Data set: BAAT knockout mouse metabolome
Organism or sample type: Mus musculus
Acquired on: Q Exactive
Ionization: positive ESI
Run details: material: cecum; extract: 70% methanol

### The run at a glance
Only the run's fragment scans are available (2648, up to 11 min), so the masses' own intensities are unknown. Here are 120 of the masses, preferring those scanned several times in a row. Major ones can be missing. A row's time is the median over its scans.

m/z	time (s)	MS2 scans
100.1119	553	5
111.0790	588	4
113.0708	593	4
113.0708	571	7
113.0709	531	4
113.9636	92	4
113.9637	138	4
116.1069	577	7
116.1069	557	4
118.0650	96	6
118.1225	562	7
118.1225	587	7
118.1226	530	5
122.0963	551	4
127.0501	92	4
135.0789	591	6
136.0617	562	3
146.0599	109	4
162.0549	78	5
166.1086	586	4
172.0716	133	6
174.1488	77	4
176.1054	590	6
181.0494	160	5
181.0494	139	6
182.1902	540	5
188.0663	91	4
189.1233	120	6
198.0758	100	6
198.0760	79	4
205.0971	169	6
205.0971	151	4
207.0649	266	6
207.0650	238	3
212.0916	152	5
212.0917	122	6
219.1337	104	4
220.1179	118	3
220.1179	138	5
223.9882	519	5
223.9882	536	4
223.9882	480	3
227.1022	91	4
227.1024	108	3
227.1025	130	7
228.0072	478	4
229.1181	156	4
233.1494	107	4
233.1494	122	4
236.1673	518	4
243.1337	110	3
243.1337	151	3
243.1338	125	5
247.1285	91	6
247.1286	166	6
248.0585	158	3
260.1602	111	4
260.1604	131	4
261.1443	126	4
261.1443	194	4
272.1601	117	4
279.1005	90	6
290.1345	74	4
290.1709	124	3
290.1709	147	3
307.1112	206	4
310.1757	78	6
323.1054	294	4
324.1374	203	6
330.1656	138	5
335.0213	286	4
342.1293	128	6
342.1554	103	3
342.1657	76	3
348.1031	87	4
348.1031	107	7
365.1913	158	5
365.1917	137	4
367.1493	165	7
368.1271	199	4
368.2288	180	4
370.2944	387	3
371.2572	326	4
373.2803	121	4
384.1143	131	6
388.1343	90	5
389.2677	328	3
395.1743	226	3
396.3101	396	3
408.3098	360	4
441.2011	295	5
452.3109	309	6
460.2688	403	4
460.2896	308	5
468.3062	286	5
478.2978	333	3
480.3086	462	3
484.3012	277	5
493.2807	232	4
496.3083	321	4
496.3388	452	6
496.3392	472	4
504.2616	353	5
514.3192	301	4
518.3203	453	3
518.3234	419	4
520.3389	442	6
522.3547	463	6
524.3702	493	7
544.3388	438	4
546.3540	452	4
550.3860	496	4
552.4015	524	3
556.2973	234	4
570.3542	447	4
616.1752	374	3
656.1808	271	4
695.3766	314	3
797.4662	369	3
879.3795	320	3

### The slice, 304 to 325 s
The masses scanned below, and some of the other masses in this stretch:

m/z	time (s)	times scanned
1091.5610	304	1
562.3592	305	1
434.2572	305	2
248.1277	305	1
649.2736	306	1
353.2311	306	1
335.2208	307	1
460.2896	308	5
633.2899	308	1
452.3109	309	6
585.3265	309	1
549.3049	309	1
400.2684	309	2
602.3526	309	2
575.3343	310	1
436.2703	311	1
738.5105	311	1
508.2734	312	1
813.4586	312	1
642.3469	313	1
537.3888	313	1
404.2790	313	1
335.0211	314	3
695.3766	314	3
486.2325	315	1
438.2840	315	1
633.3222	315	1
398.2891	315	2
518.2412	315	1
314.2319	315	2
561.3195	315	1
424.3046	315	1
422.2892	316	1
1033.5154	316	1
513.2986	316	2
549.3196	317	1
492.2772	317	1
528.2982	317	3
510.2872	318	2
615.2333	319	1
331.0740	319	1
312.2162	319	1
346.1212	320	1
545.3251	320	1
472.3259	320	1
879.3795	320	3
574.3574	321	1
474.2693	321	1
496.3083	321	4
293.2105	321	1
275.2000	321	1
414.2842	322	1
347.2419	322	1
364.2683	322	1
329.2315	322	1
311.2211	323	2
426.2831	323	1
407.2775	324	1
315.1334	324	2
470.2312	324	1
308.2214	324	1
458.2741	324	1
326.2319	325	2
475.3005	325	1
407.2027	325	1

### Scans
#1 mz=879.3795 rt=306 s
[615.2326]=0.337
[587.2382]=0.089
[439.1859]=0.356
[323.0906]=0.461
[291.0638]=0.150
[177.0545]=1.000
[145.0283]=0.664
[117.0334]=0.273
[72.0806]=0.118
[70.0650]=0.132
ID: Likely formula C48H54N4O12 ([M+H]+, ion C48H55N4O12+). This scan alone may not settle the call.
Fragment ions:
  615.2326 C34H35N2O9+
  587.2382 C33H35N2O8+
  439.1859 C24H27N2O6+
  323.0906 C19H15O5+
  177.0545 C10H9O3+
  145.0283 C9H5O2+
  117.0334 C8H5O+
  72.0806 C4H10N+
  70.0650 C4H8N+

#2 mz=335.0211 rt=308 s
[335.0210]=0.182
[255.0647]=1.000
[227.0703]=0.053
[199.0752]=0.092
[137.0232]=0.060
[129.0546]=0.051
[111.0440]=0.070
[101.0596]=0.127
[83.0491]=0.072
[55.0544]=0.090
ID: Likely formula C15H10O7S ([M+H]+, ion C15H11O7S+). Likely class: Isoflavonoids.
Ranked candidates for C15H10O7S [M+H]+:
  19% [3-(4-hydroxyphenyl)-4-oxochromen-7-yl] hydrogen sulfate, O=c1c(-c2ccc(O)cc2)coc2cc(OS(=O)(=O)O)ccc12
  12% Daidzein 4'-sulfate, O=c1c(-c2ccc(OS(=O)(=O)O)cc2)coc2cc(O)ccc12
  69% not listed
Fragment ions:
  335.0210 C15H11O7S+ precursor
  255.0647 C15H11O4+ loss of SO3
  227.0703 C14H11O3+ loss of CO4S
  199.0752 C13H11O2+ loss of C2O5S
  137.0232 C7H5O3+ loss of C8H6O4S

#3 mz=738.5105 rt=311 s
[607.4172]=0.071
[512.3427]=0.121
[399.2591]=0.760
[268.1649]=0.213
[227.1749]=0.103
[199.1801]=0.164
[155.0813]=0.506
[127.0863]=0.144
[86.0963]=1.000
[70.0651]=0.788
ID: Likely formula C37H67N7O8 ([M+H]+, ion C37H68N7O8+).
Fragment ions:
  607.4172 C31H55N6O6+ loss of C6H13NO2
  512.3427 C25H46N5O6+
  399.2591 C19H35N4O5+
  268.1649 C13H22N3O3+
  227.1749 C12H23N2O2+
  199.1801 C11H23N2O+
  155.0813 C7H11N2O2+
  127.0863 C6H11N2O+
  86.0963 C5H12N+
  70.0651 C4H8N+

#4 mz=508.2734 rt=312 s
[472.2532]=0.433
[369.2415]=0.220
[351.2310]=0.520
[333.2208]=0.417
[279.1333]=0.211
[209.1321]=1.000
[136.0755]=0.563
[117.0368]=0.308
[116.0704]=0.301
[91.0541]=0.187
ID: Neutral losses: 2 H2O to 472.2532. Small ions: 136.0755 C8H10NO+, 116.0704 C5H10NO2+, 91.0541 C7H7+. Commonly read as 136.0755 (tyrosine immonium), 91.0541 (benzyl or tropylium), though other structures fit. Tentative formulas, best first: C27H42NO6S+ 0.15.

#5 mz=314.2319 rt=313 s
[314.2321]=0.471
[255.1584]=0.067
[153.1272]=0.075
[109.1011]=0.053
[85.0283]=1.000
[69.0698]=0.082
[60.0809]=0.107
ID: acylcarnitine; CAR 10:1; C17H31NO4; [M+H]+.
Fragment ions:
  314.2321 C17H32NO4+ precursor
  255.1584 C14H23O4+ loss of C3H9N
  153.1272 C10H17O+ loss of C7H15NO3
  109.1011 C8H13+
  85.0283 C4H5O2+
  69.0698 C5H9+
  60.0809 C3H10N+

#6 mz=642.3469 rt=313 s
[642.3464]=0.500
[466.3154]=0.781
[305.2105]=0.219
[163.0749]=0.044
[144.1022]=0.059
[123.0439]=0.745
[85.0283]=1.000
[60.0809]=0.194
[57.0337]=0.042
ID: Likely formula C32H51NO12 ([M+H]+, ion C32H52NO12+).
Ranked candidates for C32H51NO12 [M+H]+:
  20% C[N+](C)(C)CC(CC(=O)[O-])OC(=O)CCCCCCCCCCCCc1cc(O)cc(OC2OC(C(=O)O)C(O)C(O)C2O)c1 (in silico)
  80% not listed
Fragment ions:
  642.3464 C32H52NO12+ precursor
  466.3154 C26H44NO6+ loss of C6H8O6
  305.2105 C19H29O3+
  163.0749 C10H11O2+
  144.1022 C7H14NO2+
  123.0439 C7H7O2+
  85.0283 C4H5O2+
  60.0809 C3H10N+
  57.0337 C3H5O+

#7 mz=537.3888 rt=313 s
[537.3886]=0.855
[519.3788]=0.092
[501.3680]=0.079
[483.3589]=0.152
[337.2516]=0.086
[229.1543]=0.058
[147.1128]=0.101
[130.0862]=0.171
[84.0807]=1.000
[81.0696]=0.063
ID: Level 3: C30H52N2O6 | [M+H]+ | Lys-CA or isomer | CC(CCC(=O)NC(CCCCN)C(=O)O)C1CCC2C3C(O)CC4CC(O)CCC4(C)C3CC(O)C12C.
Fragment ions:
  537.3886 C30H53N2O6+ precursor
  229.1543 C11H21N2O3+
  147.1128 C6H15N2O2+
  130.0862 C6H12NO2+
  84.0807 C5H10N+
  81.0696 C6H9+

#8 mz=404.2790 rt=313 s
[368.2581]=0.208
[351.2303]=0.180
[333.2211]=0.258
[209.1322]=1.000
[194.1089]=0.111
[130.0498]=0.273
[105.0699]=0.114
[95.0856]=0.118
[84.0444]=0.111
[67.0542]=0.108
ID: The ion is C24H38NO4+.
Fragment ions:
  368.2581 C24H34NO2+ loss of 2 H2O
  351.2303 C24H31O2+ loss of 2 H2O + NH3
  333.2211 C24H29O+
  209.1322 C16H17+
  194.1089 C15H14+•
  130.0498 C5H8NO3+
  105.0699 C8H9+
  95.0856 C7H11+
  84.0444 C4H6NO+
  67.0542 C5H7+

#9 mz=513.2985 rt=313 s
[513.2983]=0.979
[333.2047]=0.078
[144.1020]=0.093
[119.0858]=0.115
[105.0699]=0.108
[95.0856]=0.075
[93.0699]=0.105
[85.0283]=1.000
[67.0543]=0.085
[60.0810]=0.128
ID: Tentative composition C26H45N2O6S+. Another ion of the same compound would help confirm this.
Fragment ions:
  513.2983 C26H45N2O6S+ precursor
  333.2047 C20H29O4+ loss of C6H16N2O2S
  144.1020 C7H14NO2+
  119.0858 C9H11+
  105.0699 C8H9+
  95.0856 C7H11+
  93.0699 C7H9+
  85.0283 C4H5O2+
  67.0543 C5H7+
  60.0810 C3H10N+

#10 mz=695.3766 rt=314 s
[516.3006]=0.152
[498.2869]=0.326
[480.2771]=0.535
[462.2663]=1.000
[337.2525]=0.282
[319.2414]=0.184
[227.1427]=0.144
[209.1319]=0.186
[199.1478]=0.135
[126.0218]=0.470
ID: The ion is C32H59N2O12S+.
Fragment ions:
  516.3006 C22H46NO12+ loss of C10H13NS
  498.2869 C26H44NO6S+ loss of C6H15NO6
  227.1427 C16H19O+
  199.1478 C15H19+
  126.0218 C2H8NO3S+

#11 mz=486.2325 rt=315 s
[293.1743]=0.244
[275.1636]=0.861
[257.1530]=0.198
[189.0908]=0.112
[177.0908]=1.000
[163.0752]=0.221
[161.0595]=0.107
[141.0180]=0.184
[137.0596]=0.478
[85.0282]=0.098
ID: Likely formula C23H32O10 ([M+NH4]+, ion C23H36NO10+).
Fragment ions:
  293.1743 C17H25O4+ loss of C6H11NO6
  275.1636 C17H23O3+
  257.1530 C17H21O2+
  189.0908 C12H13O2+
  177.0908 C11H13O2+
  163.0752 C10H11O2+
  161.0595 C10H9O2+
  141.0180 C6H5O4+
  137.0596 C8H9O2+
  85.0282 C4H5O2+

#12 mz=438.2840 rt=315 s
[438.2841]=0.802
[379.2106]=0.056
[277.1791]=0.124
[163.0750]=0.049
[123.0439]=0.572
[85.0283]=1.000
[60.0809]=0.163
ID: Fragments are those of a acylcarnitine. Mass fits CAR 17:4;O2, C24H39NO6, as [M+H]+.
Fragment ions:
  438.2841 C24H40NO6+ precursor
  379.2106 C21H31O6+ loss of C3H9N
  277.1791 C17H25O3+ loss of C7H15NO3
  163.0750 C10H11O2+
  123.0439 C7H7O2+
  85.0283 C4H5O2+
  60.0809 C3H10N+

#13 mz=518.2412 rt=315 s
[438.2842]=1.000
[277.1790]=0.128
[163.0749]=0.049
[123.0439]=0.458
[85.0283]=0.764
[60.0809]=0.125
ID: Likely formula C24H39NO9S ([M+H]+, ion C24H40NO9S+). Likely class: Fatty Acyls.
Ranked candidates for C24H39NO9S [M+H]+:
  16% C[N+](C)(C)CC(CC(=O)[O-])OC(=O)CCCCCCCCCCc1cc(O)cc(OS(=O)(=O)O)c1 (in silico)
  84% not listed
Fragment ions:
  438.2842 C24H40NO6+ loss of SO3
  277.1790 C17H25O3+
  163.0749 C10H11O2+
  123.0439 C7H7O2+
  85.0283 C4H5O2+
  60.0809 C3H10N+

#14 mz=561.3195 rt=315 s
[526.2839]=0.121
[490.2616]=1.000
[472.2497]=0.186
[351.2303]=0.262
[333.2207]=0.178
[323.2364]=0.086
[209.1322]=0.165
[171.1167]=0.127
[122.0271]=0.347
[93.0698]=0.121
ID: Tentative composition C27H49N2O8S+.
Ranked candidates for C27H45NO8S [M+NH4]+:
  10% CC(CCC(=O)C(=O)NCCS(=O)(=O)O)C1CCC2C3C(O)CC4CC(O)CCC4(C)C3CC(O)C12C
  90% not listed
Fragment ions:
  526.2839 C27H44NO7S+ loss of H2O + NH3
  490.2616 C27H40NO5S+
  472.2497 C27H38NO4S+
  323.2364 C15H35N2O3S+
  171.1167 C13H15+
  122.0271 C3H8NO2S+
  93.0698 C7H9+

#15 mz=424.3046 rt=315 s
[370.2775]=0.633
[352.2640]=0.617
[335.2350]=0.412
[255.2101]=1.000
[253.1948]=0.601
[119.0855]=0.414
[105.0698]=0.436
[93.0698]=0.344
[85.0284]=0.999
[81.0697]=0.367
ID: acylcarnitine; CAR 17:3;O; C24H41NO5; [M+H]+.
Fragment ions:
  352.2640 C24H34NO+
  119.0855 C9H11+
  105.0698 C8H9+
  93.0698 C7H9+
  85.0284 C4H5O2+
  81.0697 C6H9+

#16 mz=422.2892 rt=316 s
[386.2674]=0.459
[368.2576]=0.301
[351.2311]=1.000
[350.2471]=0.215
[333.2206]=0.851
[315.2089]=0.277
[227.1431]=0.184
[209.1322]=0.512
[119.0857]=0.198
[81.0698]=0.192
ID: The ion is C24H40NO5+.
Fragment ions:
  386.2674 C24H36NO3+ loss of 2 H2O
  368.2576 C24H34NO2+ loss of 3 H2O
  351.2311 C24H31O2+
  350.2471 C24H32NO+
  333.2206 C24H29O+
  227.1431 C16H19O+
  209.1322 C16H17+
  119.0857 C9H11+
  81.0698 C6H9+

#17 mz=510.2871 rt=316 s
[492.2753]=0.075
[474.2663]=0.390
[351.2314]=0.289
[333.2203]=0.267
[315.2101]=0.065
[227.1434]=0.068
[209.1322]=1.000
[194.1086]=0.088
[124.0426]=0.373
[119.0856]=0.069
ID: Tentative composition C27H44NO6S+.
Fragment ions:
  474.2663 C27H40NO4S+ loss of 2 H2O
  351.2314 C24H31O2+
  333.2203 C24H29O+
  315.2101 C24H27+
  227.1434 C16H19O+
  209.1322 C16H17+
  124.0426 C3H10NO2S+
  119.0856 C9H11+

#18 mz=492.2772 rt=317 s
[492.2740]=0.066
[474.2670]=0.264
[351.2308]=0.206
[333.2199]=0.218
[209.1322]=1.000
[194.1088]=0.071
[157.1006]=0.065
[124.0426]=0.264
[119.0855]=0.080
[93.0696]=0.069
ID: Tentative composition C27H42NO5S+.
Fragment ions:
  492.2740 C27H42NO5S+ precursor
  474.2670 C27H40NO4S+ loss of H2O
  351.2308 C24H31O2+
  333.2199 C24H29O+
  209.1322 C16H17+
  157.1006 C12H13+
  124.0426 C3H10NO2S+
  119.0855 C9H11+
  93.0696 C7H9+

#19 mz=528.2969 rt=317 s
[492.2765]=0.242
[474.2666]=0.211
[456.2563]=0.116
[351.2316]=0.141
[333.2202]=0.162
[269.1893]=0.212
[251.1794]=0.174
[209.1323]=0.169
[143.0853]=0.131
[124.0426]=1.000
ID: Likely formula C27H45NO7S ([M+H]+, ion C27H46NO7S+).
Fragment ions:
  492.2765 C27H42NO5S+ loss of 2 H2O
  474.2666 C27H40NO4S+ loss of 3 H2O
  456.2563 C27H38NO3S+
  351.2316 C24H31O2+
  333.2202 C24H29O+
  269.1893 C19H25O+
  251.1794 C19H23+
  209.1323 C16H17+
  143.0853 C11H11+
  124.0426 C3H10NO2S+

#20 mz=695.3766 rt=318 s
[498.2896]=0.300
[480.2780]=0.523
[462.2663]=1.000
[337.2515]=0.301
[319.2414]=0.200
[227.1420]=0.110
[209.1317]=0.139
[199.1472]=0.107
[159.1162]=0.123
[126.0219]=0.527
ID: The ion is C32H59N2O12S+.
Fragment ions:
  480.2780 C22H42NO10+
  227.1420 C16H19O+
  199.1472 C15H19+
  159.1162 C12H15+
  126.0219 C2H8NO3S+

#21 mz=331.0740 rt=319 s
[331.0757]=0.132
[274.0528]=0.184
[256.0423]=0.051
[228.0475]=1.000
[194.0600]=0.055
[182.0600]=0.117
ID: Tentative composition C16H15N2O4S+.
Ranked candidates for C16H14N2O4S [M+H]+:
  12% CC(C(=O)NCC(=O)O)c1ccc2oc(-c3cccs3)nc2c1 (in silico)
  88% not listed
Fragment ions:
  331.0757 C16H15N2O4S+ precursor
  274.0528 C14H12NO3S+ loss of C2H3NO
  256.0423 C14H10NO2S+ loss of C2H5NO2
  228.0475 C13H10NOS+ loss of C3H5NO3
  194.0600 C13H8NO+ loss of C3H7NO3S
  182.0600 C12H8NO+ loss of C4H7NO3S

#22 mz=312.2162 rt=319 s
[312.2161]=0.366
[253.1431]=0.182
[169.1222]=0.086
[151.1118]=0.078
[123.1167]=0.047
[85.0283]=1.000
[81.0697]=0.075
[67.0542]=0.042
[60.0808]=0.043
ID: acylcarnitine; CAR 10:2; C17H29NO4; [M+H]+.
Fragment ions:
  312.2161 C17H30NO4+ precursor
  253.1431 C14H21O4+ loss of C3H9N
  169.1222 C10H17O2+ loss of C7H13NO2
  151.1118 C10H15O+ loss of C7H15NO3
  123.1167 C9H15+ loss of C8H15NO4
  85.0283 C4H5O2+
  81.0697 C6H9+
  67.0542 C5H7+
  60.0808 C3H10N+

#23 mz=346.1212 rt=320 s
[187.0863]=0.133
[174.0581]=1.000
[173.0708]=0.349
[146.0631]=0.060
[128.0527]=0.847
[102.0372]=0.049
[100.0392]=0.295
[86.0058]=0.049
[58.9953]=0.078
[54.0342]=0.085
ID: Formula C17H19N3O3S ([M+H]+), rings plus double bonds: 10. No structure assigned.
Fragment ions:
  187.0863 C11H11N2O+ loss of C6H9NO2S
  174.0581 C7H12NO2S+ loss of C10H8N2O
  173.0708 C10H9N2O+ loss of C7H11NO2S
  146.0631 C6H12NOS+
  128.0527 C6H10NS+
  102.0372 C4H8NS+
  100.0392 C4H6NO2+
  86.0058 C3H4NS+
  58.9953 C2H3S+
  54.0342 C3H4N+

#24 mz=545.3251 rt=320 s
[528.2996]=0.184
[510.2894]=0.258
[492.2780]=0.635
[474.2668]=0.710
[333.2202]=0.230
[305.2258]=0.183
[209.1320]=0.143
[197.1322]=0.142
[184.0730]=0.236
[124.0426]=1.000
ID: Comes out with scan 19, and together they fit one molecule, C27H45NO7S, as [M+H]+ there and [M+NH4]+ here. So this ion is probably C27H49N2O7S+.
Fragment ions:
  528.2996 C27H46NO7S+ loss of NH3
  510.2894 C27H44NO6S+ loss of H2O + NH3
  492.2780 C27H42NO5S+ loss of 2 H2O + NH3
  474.2668 C27H40NO4S+
  305.2258 C15H33N2O2S+
  197.1322 C15H17+
  124.0426 C3H10NO2S+

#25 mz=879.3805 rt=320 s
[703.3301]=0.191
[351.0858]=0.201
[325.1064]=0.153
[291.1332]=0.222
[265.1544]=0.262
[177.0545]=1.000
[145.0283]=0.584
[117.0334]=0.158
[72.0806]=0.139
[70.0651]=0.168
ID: Likely formula C48H54N4O12 ([M+H]+, ion C48H55N4O12+).
Ranked candidates for C48H54N4O12 [M+H]+:
  14% COc1cc(C=CC(=O)NCCCCNC(=O)C=Cc2cc(OC)c3c(c2)C(C(=O)NCCCCNC(=O)C=Cc2ccc(O)c(OC)c2)C(c2ccc(O)c(OC)c2)O3)ccc1O (in silico)
  86% not listed
Fragment ions:
  351.0858 C20H15O6+
  325.1064 C19H17O5+
  291.1332 C15H19N2O4+
  265.1544 C14H21N2O3+
  177.0545 C10H9O3+
  145.0283 C9H5O2+
  117.0334 C8H5O+
  72.0806 C4H10N+
  70.0651 C4H8N+

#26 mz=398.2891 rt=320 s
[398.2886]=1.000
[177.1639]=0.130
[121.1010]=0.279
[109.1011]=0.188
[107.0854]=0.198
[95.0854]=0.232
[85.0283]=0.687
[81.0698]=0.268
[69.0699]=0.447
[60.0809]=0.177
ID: Fragments are those of a acylcarnitine. Mass fits CAR 15:2;O, C22H39NO5, as [M+H]+.
Fragment ions:
  398.2886 C22H40NO5+ precursor
  177.1639 C13H21+
  121.1010 C9H13+
  109.1011 C8H13+
  107.0854 C8H11+
  95.0854 C7H11+
  85.0283 C4H5O2+
  81.0698 C6H9+
  69.0699 C5H9+
  60.0809 C3H10N+

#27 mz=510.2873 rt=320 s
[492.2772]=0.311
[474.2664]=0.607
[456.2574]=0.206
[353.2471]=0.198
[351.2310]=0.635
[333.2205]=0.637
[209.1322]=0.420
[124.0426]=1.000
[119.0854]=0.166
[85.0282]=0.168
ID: Appears at about the same time as scan 19, and together they fit one molecule, C27H45NO7S, as [M+H]+ there and [M+H-H2O]+ here. The ion is then C27H44NO6S+.
Fragment ions:
  492.2772 C27H42NO5S+ loss of H2O
  474.2664 C27H40NO4S+ loss of 2 H2O
  456.2574 C27H38NO3S+ loss of 3 H2O
  353.2471 C24H33O2+
  351.2310 C24H31O2+
  333.2205 C24H29O+
  209.1322 C16H17+
  124.0426 C3H10NO2S+
  119.0854 C9H11+
  85.0282 C4H5O2+

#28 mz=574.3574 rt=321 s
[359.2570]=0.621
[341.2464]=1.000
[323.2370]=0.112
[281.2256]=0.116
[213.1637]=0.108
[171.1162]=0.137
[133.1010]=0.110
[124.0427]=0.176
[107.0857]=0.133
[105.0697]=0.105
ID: Likely formula C29H48O10 ([M+NH4]+, ion C29H52NO10+). Some main peaks are unassigned, so the spectrum may be mixed.

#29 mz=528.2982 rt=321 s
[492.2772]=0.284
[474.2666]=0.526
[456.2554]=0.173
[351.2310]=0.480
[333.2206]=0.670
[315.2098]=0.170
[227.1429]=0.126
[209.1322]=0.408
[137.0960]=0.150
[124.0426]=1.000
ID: Likely formula C27H45NO7S ([M+H]+, ion C27H46NO7S+).
Fragment ions:
  492.2772 C27H42NO5S+ loss of 2 H2O
  474.2666 C27H40NO4S+ loss of 3 H2O
  456.2554 C27H38NO3S+
  351.2310 C24H31O2+
  333.2206 C24H29O+
  315.2098 C24H27+
  227.1429 C16H19O+
  209.1322 C16H17+
  137.0960 C9H13O+
  124.0426 C3H10NO2S+

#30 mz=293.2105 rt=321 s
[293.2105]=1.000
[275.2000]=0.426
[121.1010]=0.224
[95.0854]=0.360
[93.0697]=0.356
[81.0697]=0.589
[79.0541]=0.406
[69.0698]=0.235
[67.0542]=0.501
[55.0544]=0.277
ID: The ion is C18H29O3+. Likely class: Fatty Acyls.
Fragment ions:
  293.2105 C18H29O3+ precursor
  275.2000 C18H27O2+ loss of H2O
  121.1010 C9H13+ loss of C9H16O3
  95.0854 C7H11+ loss of C11H18O3
  93.0697 C7H9+
  81.0697 C6H9+
  79.0541 C6H7+
  69.0698 C5H9+
  67.0542 C5H7+
  55.0544 C4H7+

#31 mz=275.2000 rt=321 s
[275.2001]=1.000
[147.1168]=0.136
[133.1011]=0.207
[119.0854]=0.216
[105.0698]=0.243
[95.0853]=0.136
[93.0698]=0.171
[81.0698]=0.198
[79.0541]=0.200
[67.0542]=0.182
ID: The ion is C18H27O2+. Likely class: Fatty Acyls. May be an in-source fragment.
Fragment ions:
  275.2001 C18H27O2+ precursor
  147.1168 C11H15+ loss of C7H12O2
  133.1011 C10H13+ loss of C8H14O2
  119.0854 C9H11+ loss of C9H16O2
  105.0698 C8H9+ loss of C10H18O2
  95.0853 C7H11+ loss of C11H16O2
  93.0698 C7H9+ loss of C11H18O2
  81.0698 C6H9+ loss of C12H18O2
  79.0541 C6H7+ loss of C12H20O2
  67.0542 C5H7+

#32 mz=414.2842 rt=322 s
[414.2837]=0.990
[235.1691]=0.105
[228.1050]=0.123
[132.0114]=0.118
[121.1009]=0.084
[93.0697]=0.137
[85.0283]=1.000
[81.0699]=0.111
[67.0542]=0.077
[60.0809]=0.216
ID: Level 3: CAR 15:2;O2 | C22H39NO6 | [M+H]+.
Fragment ions:
  414.2837 C22H40NO6+ precursor
  235.1691 C15H23O2+ loss of C7H17NO4
  121.1009 C9H13+
  93.0697 C7H9+
  85.0283 C4H5O2+
  81.0699 C6H9+
  67.0542 C5H7+
  60.0809 C3H10N+

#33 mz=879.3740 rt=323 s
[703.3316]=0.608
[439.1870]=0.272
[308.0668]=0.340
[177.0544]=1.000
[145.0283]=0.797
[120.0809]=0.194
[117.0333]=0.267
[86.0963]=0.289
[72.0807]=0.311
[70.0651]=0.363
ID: Small ions: 120.0809 C8H10N+, 86.0963 C5H12N+, 72.0807 C4H10N+, 70.0651 C4H8N+. Commonly read as 120.0809 (phenylalanine immonium), 86.0963 (leucine or isoleucine immonium), 70.0651 (proline immonium), though other structures fit.

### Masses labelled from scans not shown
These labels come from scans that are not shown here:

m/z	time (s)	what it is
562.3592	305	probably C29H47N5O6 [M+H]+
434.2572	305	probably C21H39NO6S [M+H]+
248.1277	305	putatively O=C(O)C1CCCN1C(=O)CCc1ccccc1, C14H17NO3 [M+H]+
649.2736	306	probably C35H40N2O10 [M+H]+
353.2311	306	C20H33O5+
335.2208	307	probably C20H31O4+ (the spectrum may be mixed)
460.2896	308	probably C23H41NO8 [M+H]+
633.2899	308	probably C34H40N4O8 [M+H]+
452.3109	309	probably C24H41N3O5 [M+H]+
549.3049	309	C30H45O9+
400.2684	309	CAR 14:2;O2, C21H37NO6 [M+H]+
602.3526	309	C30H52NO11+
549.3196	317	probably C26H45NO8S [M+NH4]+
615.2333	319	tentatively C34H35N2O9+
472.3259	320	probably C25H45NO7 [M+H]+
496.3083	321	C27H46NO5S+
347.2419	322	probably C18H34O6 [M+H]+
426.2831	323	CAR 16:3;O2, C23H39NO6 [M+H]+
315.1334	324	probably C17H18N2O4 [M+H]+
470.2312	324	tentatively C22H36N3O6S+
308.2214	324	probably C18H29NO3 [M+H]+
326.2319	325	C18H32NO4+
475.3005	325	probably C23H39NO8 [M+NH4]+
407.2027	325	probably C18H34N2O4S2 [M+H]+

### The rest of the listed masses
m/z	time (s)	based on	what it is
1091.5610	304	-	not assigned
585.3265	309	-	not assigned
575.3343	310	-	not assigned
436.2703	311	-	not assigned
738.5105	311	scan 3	probably C37H67N7O8 [M+H]+
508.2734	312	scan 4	not assigned
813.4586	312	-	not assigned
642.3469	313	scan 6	probably C32H51NO12 [M+H]+
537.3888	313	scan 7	tentatively Lys-CA or an isomer, C30H52N2O6 [M+H]+
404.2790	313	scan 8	C24H38NO4+
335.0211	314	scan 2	probably C15H10O7S [M+H]+
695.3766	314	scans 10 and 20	C32H59N2O12S+
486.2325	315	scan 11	probably C23H32O10 [M+NH4]+
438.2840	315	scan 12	CAR 17:4;O2, C24H39NO6 [M+H]+
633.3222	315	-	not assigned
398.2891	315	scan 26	CAR 15:2;O, C22H39NO5 [M+H]+
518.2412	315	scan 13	probably C24H39NO9S [M+H]+
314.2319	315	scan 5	CAR 10:1, C17H31NO4 [M+H]+
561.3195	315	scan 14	tentatively C27H49N2O8S+
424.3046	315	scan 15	CAR 17:3;O, C24H41NO5 [M+H]+
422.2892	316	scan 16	C24H40NO5+
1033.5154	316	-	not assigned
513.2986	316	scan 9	tentatively C26H45N2O6S+
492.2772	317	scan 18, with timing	probably [M+H-2H2O]+ of the molecule that gives 528.2982 (C27H45NO7S)
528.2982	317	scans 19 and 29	probably C27H45NO7S [M+H]+
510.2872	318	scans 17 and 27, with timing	probably [M+H-H2O]+ of the molecule that gives 528.2982 (C27H45NO7S)
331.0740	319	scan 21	tentatively C16H15N2O4S+
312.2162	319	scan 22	CAR 10:2, C17H29NO4 [M+H]+
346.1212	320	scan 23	probably C17H19N3O3S [M+H]+
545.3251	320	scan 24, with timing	probably [M+NH4]+ of the molecule that gives 528.2982 (C27H45NO7S)
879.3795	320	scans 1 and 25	probably C48H54N4O12 [M+H]+
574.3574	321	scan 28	probably C29H48O10 [M+NH4]+ (the spectrum may be mixed)
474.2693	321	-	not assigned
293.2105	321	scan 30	C18H29O3+
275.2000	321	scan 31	C18H27O2+
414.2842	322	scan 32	CAR 15:2;O2, C22H39NO6 [M+H]+
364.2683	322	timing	probably [M+NH4]+ of the molecule that gives 347.2419 (C18H34O6)
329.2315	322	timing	probably [M+H-H2O]+ of the molecule that gives 347.2419 (C18H34O6)
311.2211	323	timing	probably [M+H-2H2O]+ of the molecule that gives 347.2419 (C18H34O6)
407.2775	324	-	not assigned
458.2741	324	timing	probably [M+H]+ of the molecule that gives 475.3005 (C23H39NO8)

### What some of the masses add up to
- At 317 s, 4 masses probably come from one molecule, C27H45NO7S: 528.2982 [M+H]+, 545.3251 [M+NH4]+, 510.2872 [M+H-H2O]+ and 492.2772 [M+H-2H2O]+.
- At 322 s, 4 masses probably come from one molecule, C18H34O6: 347.2419 [M+H]+, 364.2683 [M+NH4]+, 329.2315 [M+H-H2O]+ and 311.2211 [M+H-2H2O]+.
- At 325 s, 2 masses probably come from one molecule, C23H39NO8: 475.3005 [M+NH4]+ and 458.2741 [M+H]+.